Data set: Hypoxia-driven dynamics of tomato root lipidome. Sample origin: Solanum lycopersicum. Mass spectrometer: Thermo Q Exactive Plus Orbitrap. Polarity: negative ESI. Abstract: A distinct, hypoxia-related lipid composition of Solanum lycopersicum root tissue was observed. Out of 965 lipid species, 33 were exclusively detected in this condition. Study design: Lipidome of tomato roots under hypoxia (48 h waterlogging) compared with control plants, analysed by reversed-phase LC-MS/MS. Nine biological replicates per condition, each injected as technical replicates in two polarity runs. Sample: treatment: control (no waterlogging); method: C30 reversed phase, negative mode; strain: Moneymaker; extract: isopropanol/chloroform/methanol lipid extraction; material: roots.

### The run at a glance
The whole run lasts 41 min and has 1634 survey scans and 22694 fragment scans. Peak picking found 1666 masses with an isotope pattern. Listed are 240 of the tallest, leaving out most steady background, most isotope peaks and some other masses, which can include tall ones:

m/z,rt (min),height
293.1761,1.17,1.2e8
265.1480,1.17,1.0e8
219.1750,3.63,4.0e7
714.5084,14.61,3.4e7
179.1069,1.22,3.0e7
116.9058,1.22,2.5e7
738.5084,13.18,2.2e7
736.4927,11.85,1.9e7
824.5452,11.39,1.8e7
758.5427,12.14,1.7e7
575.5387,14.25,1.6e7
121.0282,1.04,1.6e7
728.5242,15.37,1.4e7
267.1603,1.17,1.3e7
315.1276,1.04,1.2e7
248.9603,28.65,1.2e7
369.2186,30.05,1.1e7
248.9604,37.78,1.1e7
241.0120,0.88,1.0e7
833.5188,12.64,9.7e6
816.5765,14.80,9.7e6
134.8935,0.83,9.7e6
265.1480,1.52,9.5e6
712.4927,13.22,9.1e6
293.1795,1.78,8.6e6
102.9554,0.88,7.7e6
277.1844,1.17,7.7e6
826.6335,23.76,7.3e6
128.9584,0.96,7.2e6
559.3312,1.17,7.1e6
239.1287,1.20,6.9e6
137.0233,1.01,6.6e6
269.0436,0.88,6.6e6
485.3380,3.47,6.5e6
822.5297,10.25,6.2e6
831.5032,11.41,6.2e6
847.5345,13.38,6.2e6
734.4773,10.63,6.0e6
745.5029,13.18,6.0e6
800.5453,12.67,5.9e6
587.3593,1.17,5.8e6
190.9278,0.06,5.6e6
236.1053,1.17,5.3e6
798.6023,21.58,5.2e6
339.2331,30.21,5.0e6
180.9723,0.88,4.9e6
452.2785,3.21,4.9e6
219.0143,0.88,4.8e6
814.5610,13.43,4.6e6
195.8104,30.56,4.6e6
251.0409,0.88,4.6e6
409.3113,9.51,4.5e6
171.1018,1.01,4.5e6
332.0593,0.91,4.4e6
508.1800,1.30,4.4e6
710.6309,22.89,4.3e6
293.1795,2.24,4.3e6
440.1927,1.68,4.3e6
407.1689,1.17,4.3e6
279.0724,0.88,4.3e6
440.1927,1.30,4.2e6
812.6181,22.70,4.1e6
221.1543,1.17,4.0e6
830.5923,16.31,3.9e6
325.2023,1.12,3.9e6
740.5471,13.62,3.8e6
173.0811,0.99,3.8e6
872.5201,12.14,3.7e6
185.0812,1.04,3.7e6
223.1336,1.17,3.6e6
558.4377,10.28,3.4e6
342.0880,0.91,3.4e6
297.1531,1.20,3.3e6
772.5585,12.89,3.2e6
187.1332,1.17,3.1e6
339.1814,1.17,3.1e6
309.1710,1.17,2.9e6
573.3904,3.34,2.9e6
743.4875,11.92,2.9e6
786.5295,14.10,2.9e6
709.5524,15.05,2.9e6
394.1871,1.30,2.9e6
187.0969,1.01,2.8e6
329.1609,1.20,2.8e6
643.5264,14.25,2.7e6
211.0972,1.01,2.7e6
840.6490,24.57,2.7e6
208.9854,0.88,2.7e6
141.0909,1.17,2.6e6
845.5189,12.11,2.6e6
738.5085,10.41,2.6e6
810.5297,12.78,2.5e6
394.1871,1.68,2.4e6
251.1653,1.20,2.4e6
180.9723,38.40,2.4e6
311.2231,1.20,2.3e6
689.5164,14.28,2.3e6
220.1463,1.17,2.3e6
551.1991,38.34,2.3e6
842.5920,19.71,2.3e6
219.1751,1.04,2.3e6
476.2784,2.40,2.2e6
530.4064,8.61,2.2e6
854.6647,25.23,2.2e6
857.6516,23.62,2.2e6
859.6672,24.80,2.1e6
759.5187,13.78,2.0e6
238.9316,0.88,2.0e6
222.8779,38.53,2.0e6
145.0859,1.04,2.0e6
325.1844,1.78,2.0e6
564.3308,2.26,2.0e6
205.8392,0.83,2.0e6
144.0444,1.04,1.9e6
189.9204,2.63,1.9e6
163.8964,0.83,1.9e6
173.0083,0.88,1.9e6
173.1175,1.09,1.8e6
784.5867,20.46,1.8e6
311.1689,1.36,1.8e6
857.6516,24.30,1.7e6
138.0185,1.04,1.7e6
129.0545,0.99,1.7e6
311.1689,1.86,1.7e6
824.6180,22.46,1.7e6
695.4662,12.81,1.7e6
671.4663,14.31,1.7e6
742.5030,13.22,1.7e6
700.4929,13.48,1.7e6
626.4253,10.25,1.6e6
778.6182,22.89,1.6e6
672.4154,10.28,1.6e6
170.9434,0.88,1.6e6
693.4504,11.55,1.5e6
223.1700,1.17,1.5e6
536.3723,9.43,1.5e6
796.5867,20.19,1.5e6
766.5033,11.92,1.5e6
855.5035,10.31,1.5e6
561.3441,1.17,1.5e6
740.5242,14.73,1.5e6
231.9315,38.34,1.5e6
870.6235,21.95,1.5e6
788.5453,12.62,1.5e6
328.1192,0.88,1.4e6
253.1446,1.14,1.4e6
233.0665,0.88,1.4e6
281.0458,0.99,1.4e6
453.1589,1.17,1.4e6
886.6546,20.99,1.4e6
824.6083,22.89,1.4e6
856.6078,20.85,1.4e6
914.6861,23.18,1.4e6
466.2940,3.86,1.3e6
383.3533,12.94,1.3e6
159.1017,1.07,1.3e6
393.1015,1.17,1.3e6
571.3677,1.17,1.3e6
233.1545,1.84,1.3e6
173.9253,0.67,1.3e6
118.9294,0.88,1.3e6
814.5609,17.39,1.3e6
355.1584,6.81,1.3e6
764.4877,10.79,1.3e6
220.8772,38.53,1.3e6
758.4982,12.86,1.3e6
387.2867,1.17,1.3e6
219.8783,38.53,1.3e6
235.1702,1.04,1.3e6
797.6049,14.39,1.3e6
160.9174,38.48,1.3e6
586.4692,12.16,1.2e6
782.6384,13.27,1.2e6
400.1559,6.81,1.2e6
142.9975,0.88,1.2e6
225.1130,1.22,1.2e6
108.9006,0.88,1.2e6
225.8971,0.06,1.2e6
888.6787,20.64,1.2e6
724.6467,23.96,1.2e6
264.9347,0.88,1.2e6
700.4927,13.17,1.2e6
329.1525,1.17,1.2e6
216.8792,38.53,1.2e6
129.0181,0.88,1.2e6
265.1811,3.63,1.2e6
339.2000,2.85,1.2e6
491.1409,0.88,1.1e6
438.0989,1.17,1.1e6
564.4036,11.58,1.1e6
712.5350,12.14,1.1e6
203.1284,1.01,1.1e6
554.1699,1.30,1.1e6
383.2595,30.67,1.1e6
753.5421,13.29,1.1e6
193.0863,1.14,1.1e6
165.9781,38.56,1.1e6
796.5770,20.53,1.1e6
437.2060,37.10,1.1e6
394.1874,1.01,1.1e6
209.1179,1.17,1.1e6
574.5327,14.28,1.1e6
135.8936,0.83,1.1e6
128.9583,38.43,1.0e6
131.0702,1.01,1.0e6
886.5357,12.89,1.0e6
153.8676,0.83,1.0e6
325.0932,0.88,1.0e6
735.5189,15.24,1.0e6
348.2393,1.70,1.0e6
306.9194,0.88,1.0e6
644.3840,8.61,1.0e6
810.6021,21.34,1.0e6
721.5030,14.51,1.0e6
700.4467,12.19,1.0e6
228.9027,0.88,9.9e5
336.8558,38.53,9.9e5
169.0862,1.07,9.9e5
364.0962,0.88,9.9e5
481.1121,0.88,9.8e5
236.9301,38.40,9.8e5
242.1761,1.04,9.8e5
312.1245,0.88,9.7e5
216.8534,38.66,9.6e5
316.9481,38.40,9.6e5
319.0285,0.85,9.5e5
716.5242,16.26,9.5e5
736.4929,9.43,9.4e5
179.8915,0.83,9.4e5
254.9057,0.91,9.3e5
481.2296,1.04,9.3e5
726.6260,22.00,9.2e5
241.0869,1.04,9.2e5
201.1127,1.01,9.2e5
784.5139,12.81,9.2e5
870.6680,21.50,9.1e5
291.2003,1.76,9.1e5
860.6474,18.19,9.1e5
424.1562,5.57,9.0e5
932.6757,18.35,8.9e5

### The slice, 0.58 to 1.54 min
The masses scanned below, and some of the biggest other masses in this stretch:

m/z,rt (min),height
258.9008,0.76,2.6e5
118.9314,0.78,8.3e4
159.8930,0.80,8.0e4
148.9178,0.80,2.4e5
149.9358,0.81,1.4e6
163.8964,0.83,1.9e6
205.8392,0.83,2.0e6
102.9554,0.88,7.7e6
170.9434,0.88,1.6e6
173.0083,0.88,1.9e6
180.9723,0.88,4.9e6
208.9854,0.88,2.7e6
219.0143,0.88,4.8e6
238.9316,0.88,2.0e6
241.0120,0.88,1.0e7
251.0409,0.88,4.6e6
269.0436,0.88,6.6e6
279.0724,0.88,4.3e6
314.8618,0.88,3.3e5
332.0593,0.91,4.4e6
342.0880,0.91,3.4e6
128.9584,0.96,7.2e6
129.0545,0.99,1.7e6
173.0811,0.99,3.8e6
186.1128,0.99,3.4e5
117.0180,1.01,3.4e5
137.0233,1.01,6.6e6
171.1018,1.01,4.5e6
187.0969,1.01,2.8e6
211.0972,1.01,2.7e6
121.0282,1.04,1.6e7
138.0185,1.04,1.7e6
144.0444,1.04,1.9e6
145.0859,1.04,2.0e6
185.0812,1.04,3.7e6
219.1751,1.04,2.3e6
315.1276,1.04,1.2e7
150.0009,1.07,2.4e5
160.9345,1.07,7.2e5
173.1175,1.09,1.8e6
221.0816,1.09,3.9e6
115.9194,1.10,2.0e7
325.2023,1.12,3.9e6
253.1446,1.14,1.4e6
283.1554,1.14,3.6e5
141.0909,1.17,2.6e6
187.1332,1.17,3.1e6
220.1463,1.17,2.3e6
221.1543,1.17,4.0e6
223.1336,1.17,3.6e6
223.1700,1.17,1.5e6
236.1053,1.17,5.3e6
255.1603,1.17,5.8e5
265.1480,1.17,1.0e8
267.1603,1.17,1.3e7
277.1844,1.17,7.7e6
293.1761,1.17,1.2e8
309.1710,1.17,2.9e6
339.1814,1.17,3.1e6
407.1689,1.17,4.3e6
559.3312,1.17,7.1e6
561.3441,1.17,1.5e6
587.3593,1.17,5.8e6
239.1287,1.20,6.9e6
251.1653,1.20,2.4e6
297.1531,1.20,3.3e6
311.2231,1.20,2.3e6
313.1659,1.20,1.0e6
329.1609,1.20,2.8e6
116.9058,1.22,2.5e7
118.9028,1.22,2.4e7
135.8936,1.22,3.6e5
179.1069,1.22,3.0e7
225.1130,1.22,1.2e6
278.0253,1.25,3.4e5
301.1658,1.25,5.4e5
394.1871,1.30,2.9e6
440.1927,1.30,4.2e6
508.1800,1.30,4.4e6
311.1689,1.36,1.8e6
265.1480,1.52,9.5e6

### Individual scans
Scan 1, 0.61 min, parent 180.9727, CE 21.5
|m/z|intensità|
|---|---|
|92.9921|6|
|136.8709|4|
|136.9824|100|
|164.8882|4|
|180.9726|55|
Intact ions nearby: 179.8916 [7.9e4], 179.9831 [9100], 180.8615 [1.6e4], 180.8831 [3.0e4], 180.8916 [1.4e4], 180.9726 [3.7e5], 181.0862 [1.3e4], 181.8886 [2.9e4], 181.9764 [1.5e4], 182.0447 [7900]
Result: Likely inorganic or metal-containing ion.

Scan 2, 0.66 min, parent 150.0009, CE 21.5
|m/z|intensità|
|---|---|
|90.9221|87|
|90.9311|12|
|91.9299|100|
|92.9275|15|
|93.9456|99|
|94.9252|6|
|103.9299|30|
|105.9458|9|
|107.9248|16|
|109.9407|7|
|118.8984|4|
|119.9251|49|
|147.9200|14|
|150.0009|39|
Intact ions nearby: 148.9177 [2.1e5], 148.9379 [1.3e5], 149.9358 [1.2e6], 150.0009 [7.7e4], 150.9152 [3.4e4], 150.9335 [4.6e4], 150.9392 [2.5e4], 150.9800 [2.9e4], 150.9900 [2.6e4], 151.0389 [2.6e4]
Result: Likely inorganic or metal-containing ion. The spectrum may be mixed.

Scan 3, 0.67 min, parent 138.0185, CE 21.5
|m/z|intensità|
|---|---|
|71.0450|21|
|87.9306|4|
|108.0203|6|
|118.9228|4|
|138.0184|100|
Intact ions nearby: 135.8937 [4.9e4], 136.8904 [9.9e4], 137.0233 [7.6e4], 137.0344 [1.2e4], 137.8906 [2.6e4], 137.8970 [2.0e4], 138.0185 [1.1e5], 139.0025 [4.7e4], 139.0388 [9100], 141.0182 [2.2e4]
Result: Likely inorganic or metal-containing ion. This scan alone may not settle the call.

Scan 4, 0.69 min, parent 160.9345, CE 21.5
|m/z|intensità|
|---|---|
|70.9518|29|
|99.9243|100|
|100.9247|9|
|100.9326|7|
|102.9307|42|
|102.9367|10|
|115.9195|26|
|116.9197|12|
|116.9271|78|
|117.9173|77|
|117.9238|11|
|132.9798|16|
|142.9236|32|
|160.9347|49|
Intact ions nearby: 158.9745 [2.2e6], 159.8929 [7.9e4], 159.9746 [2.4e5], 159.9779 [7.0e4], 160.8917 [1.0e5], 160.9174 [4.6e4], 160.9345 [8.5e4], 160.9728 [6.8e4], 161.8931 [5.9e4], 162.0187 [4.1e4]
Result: Likely inorganic or metal-containing ion. The spectrum may be mixed.

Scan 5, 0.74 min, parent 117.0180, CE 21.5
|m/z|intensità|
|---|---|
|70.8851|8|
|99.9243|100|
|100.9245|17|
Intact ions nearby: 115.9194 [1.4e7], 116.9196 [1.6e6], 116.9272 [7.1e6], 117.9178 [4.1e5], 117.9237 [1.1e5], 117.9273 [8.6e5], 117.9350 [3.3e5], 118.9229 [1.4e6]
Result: Likely inorganic or metal-containing ion. The spectrum may be mixed.

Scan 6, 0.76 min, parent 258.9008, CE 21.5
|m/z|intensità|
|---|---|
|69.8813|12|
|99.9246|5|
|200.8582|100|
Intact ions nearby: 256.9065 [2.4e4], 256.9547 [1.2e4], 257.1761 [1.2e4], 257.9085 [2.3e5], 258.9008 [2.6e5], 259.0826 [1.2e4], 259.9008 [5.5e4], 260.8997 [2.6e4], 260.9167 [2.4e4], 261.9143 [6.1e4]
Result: Likely inorganic or metal-containing ion. This scan alone may not settle the call.

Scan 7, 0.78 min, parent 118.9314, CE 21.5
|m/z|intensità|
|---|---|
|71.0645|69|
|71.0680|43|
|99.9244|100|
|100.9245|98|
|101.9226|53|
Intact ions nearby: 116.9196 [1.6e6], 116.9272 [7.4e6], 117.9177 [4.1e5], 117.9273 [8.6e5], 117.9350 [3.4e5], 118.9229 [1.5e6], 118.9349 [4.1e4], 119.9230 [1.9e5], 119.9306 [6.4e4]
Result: Likely inorganic or metal-containing ion. The spectrum may be mixed.

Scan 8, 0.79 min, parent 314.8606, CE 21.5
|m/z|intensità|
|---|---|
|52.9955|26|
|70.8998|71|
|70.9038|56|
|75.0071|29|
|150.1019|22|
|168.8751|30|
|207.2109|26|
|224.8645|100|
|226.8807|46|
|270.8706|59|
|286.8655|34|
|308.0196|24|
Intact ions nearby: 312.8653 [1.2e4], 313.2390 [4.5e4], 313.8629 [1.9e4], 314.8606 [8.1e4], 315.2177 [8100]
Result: Likely inorganic or metal-containing ion.

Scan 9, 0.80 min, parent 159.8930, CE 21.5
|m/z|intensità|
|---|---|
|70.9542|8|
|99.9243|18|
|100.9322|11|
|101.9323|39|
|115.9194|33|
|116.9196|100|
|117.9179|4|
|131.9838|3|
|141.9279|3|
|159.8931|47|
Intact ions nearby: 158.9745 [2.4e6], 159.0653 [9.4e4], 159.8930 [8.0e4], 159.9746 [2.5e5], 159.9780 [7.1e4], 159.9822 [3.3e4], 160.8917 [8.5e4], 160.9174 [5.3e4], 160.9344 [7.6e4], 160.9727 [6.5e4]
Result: Likely inorganic or metal-containing ion. The spectrum may be mixed.

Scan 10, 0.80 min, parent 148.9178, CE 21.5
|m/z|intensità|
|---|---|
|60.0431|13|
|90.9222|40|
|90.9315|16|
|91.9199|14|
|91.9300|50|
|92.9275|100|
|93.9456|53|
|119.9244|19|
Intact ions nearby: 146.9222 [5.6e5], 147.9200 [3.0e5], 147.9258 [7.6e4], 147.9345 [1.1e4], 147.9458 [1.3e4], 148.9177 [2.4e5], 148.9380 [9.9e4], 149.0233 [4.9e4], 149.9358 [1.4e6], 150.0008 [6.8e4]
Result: Likely inorganic or metal-containing ion.

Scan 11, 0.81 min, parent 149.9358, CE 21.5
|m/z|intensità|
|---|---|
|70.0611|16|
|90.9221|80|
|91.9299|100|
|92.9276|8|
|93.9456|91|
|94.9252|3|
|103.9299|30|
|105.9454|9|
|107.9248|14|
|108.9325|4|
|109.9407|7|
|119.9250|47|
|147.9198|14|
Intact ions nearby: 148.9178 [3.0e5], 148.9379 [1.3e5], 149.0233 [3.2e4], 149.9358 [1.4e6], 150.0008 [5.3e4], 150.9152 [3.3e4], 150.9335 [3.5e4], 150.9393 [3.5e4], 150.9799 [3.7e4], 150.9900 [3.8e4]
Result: Likely inorganic or metal-containing ion.

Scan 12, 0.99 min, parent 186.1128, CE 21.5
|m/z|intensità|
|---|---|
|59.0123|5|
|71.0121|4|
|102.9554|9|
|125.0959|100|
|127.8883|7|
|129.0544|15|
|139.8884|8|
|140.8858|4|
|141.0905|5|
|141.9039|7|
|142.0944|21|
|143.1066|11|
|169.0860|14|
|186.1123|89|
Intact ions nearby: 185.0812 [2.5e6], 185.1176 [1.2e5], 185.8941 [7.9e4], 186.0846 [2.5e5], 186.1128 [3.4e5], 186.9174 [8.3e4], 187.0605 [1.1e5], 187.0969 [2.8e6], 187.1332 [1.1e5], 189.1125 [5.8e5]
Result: Neutral losses: NH3 to 169.0860, HNCO to 143.1066. No formula scored well. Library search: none.

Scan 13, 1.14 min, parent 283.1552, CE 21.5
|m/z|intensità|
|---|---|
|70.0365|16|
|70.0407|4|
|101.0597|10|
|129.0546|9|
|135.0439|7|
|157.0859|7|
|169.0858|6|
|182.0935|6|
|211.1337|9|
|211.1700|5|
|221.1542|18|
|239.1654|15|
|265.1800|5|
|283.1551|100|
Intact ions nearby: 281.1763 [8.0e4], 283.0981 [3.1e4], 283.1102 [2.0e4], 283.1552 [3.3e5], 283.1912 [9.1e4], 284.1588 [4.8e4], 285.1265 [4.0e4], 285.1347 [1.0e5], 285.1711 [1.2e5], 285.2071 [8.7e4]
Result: Neutral losses: CO2 to 239.1654. Best ion formula, uncertain: C15H23O5-. This scan alone may not settle the call.

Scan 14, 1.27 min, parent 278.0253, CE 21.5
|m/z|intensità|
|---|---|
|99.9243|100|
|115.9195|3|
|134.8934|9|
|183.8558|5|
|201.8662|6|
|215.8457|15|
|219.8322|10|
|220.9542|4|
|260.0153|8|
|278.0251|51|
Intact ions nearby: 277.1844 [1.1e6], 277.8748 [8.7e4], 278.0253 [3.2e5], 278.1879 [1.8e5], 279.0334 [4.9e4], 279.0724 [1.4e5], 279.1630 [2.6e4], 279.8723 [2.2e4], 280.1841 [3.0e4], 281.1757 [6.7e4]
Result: Likely inorganic or metal-containing ion.

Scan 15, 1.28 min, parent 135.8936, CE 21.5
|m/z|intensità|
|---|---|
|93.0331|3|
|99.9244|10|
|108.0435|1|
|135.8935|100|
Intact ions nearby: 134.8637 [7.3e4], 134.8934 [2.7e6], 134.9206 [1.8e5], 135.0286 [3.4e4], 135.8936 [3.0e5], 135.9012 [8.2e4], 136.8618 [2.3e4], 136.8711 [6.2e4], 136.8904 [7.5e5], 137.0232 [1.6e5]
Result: Likely inorganic or metal-containing ion. This scan alone may not settle the call.

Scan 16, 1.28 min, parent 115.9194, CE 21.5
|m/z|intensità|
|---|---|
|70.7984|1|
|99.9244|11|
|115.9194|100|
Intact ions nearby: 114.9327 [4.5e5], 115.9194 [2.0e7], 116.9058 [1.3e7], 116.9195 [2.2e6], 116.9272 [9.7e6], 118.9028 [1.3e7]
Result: Likely inorganic or metal-containing ion. This scan alone may not settle the call.

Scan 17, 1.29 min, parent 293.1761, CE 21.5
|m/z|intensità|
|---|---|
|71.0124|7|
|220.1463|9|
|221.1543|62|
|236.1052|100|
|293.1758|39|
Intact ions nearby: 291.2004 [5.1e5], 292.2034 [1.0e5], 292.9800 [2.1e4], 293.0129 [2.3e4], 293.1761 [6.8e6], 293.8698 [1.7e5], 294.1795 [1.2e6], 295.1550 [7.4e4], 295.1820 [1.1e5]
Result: Composition C17H25O4-; not identified further.

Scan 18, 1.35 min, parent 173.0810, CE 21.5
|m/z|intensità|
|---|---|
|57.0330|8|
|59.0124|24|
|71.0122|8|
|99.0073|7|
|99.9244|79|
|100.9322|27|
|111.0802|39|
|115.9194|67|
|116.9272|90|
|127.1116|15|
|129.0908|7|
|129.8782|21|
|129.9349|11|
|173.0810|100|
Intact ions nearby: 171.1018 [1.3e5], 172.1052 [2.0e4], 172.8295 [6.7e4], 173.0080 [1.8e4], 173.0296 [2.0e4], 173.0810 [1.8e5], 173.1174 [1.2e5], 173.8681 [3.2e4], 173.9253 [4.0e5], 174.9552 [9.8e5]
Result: Likely inorganic or metal-containing ion. The spectrum may be mixed.

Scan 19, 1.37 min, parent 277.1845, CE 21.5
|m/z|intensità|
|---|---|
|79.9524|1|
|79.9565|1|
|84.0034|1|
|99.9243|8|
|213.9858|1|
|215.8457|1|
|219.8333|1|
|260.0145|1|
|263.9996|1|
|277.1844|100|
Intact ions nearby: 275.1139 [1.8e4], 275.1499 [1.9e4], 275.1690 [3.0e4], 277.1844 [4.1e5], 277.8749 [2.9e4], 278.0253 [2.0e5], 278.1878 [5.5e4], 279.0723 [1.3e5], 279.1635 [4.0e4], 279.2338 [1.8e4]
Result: Best ion formula, uncertain: C14H29O3S-. This scan alone may not settle the call.

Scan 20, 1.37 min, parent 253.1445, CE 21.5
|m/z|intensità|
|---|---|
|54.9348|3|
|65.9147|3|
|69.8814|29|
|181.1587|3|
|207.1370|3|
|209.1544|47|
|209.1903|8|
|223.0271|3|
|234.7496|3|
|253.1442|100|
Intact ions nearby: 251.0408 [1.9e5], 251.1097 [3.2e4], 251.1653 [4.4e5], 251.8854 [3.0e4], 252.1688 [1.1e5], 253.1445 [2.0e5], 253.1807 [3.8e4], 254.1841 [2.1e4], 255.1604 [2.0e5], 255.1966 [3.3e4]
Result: Neutral losses: CO2 to 209.1544. Composition C14H21O4-; not identified further. This scan alone may not settle the call.

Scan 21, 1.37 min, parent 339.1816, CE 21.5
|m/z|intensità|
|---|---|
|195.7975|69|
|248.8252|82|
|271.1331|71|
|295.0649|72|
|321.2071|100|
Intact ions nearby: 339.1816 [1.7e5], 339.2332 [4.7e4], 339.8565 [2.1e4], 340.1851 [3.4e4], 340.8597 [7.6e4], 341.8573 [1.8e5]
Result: Elutes with scan 17, and together they fit one molecule, C17H26O4, as [M-H]- there and [M+HCOO]- here. So this ion is probably C18H27O6-.

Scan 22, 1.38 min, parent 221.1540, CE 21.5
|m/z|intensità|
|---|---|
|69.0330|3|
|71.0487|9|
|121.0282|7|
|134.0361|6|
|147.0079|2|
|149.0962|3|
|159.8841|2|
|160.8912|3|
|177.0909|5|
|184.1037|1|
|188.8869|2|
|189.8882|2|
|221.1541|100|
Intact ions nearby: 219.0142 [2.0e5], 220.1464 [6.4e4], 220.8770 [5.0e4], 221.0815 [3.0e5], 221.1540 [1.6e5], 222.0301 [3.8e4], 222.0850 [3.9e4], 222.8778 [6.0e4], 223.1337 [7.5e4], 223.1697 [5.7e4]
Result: Appears at about the same time as scan 17, whose fragments include this mass, so it may be a piece broken off in the ion source. From this scan alone: Best ion formula, uncertain: C14H21O2-. May be an in-source fragment. The spectrum may be mixed.

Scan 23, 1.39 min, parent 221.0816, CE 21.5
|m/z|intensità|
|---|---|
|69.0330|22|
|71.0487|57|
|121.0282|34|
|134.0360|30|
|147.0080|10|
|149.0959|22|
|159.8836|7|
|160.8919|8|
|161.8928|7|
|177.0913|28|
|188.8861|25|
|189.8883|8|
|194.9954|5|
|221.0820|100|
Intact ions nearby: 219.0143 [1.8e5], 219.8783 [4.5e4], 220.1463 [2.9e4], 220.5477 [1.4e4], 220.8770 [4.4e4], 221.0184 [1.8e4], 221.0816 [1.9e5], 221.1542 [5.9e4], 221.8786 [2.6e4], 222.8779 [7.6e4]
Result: Neutral losses: CO2 to 177.0913. Tentatively Monobutyl phthalate, CCCCOC(=O)c1ccccc1C(=O)O (C12H14O4, [M-H]-).

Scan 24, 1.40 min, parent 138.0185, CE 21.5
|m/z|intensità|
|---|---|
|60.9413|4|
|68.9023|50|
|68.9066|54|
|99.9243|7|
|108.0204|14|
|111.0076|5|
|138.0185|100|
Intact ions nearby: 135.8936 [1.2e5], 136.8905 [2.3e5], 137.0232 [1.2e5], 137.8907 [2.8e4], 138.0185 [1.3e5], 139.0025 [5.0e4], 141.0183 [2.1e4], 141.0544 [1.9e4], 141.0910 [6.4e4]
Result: Likely inorganic or metal-containing ion.

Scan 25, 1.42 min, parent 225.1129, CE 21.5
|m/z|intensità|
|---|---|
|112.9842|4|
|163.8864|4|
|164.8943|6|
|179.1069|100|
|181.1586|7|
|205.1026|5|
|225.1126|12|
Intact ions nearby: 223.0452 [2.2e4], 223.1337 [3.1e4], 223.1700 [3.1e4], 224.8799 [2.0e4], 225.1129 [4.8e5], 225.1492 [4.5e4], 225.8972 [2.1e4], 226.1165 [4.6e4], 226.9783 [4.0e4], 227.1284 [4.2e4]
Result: Neutral losses: CH2O2 to 179.1069. Best ion formula, uncertain: C12H17O4-. This scan alone may not settle the call.

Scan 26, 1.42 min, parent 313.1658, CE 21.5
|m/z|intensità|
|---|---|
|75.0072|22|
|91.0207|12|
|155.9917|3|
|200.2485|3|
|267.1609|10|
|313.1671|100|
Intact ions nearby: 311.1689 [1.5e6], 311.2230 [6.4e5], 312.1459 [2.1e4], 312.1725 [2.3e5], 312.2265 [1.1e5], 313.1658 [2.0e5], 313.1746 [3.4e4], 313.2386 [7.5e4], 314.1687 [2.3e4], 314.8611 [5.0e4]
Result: Neutral losses: CH2O2 to 267.1609. Best ion formula, uncertain: C16H25O6-.

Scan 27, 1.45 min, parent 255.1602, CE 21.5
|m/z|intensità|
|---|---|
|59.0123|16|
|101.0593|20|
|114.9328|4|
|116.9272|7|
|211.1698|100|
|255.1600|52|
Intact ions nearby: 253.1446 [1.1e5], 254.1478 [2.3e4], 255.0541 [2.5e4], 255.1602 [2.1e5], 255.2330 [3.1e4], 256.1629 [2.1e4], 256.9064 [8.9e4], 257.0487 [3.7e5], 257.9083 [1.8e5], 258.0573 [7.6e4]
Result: Neutral losses: CO2 to 211.1698. C14H23O4-; most likely C14H24O4 as [M-H]-. No structure assigned.

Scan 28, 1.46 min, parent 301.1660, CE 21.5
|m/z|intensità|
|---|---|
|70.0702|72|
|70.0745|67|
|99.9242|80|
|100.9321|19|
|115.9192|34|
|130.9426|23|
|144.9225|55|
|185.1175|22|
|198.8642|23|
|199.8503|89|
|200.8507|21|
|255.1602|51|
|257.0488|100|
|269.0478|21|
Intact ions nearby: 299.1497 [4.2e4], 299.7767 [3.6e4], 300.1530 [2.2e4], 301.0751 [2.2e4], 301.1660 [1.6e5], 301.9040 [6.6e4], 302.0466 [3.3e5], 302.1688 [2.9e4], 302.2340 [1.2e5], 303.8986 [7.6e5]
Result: Neutral losses: CH2O2 to 255.1602. Composition C15H25O6-; not identified further. This scan alone may not settle the call. Much of the strong signal is not assigned to this ion.

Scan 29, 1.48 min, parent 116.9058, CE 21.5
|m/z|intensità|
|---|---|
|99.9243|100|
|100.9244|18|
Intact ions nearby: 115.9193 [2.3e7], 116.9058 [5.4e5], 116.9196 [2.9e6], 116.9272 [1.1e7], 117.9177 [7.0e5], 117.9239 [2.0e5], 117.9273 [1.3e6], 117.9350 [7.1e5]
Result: Likely inorganic or metal-containing ion. This scan alone may not settle the call. The spectrum may be mixed.

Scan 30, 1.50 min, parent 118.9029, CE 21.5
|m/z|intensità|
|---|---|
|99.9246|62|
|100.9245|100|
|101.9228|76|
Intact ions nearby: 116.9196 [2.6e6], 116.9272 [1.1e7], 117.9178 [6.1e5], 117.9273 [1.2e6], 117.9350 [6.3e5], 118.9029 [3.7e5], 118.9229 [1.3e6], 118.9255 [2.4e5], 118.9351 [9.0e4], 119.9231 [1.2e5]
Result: Likely inorganic or metal-containing ion. This scan alone may not settle the call. The spectrum may be mixed.

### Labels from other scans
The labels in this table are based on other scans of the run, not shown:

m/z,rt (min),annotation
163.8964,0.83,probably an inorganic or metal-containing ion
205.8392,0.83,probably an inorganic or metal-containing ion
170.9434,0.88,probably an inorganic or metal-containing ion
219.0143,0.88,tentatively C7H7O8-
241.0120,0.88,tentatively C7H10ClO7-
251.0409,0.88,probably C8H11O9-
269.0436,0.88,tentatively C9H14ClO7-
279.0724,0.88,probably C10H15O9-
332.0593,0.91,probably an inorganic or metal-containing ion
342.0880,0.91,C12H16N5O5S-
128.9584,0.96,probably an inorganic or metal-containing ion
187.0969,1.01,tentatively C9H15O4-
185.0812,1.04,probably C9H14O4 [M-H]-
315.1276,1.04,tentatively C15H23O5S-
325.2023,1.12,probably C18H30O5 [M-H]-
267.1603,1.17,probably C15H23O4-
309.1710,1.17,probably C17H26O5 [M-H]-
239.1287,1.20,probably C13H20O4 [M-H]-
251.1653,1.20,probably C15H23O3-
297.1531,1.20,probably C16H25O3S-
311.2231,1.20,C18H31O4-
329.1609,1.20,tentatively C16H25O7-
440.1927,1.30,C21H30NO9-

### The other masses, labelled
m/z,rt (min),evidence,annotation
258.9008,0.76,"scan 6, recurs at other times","probably an inorganic or metal-containing ion (perhaps background, or a peak's tail)"
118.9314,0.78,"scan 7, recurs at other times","probably an inorganic or metal-containing ion (perhaps background, or a peak's tail)"
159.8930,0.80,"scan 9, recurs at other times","probably an inorganic or metal-containing ion (perhaps background, or a peak's tail)"
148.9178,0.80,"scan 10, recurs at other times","probably an inorganic or metal-containing ion (perhaps background, or a peak's tail)"
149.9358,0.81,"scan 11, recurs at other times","probably an inorganic or metal-containing ion (perhaps background, or a peak's tail)"
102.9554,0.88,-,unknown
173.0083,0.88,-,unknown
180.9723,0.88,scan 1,probably an inorganic or metal-containing ion
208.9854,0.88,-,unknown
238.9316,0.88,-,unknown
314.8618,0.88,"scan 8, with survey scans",probably an isotope peak of 312.8647
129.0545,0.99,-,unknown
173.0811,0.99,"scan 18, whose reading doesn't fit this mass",unknown
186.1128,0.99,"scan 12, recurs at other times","unknown (perhaps background, or a peak's tail)"
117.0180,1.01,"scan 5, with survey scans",probably an isotope peak of 115.0195
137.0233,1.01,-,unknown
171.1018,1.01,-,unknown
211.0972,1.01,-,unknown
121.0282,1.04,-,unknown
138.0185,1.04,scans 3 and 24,probably an inorganic or metal-containing ion
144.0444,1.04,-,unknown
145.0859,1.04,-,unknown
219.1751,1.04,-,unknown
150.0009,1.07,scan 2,probably an inorganic or metal-containing ion
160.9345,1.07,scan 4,probably an inorganic or metal-containing ion
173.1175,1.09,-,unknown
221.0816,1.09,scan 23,"tentatively Monobutyl phthalate, C12H14O4 [M-H]-, usually a lab contaminant"
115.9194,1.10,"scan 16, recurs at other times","probably an inorganic or metal-containing ion (perhaps background, or a peak's tail)"
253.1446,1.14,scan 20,probably C14H21O4-
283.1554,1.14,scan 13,tentatively C15H23O5-
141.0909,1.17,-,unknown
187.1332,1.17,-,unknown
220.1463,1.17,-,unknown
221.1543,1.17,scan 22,tentatively C14H21O2- (the spectrum may be mixed)
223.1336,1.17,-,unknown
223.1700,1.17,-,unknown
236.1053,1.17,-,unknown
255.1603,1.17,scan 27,probably C14H24O4 [M-H]-
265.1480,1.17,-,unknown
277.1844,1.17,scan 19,tentatively C14H29O3S-
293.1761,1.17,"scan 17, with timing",probably [M-H]- of the molecule that gives 339.1814 (tentatively C17H26O4)
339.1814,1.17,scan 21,"tentatively C18H27O6-, which with 293.1761, 407.1689 and 587.3593 fits [M+HCOO]- of C17H26O4"
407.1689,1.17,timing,probably [M+HCOO+HCOONa]- of the molecule that gives 339.1814 (tentatively C17H26O4)
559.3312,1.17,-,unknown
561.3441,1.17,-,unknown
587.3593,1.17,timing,probably [2M-H]- of the molecule that gives 339.1814 (tentatively C17H26O4)
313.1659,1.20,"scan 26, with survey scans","probably an isotope peak of 311.1689, and not the ion that its scan alone suggests"
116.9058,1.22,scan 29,probably an inorganic or metal-containing ion
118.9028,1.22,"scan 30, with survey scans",probably an isotope peak of 116.9058
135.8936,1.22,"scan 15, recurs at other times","probably an inorganic or metal-containing ion (perhaps background, or a peak's tail)"
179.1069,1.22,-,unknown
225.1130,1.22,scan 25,tentatively C12H17O4-
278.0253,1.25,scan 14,probably an inorganic or metal-containing ion
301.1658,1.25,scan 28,probably C15H25O6- (the spectrum may be mixed)
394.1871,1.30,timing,probably [M-H]- of the molecule that gives 440.1927 (C20H29NO7)
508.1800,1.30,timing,probably [M+HCOO+HCOONa]- of the molecule that gives 440.1927 (C20H29NO7)
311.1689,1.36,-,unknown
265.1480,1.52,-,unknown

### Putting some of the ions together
- At 1.17 min, 4 masses probably come from one molecule, C17H26O4: 339.1814 [M+HCOO]-, 293.1761 [M-H]-, 407.1689 [M+HCOO+HCOONa]- and 587.3593 [2M-H]-.
- At 1.30 min, 3 masses probably come from one molecule, C20H29NO7: 440.1927 [M+HCOO]-, 394.1871 [M-H]- and 508.1800 [M+HCOO+HCOONa]-.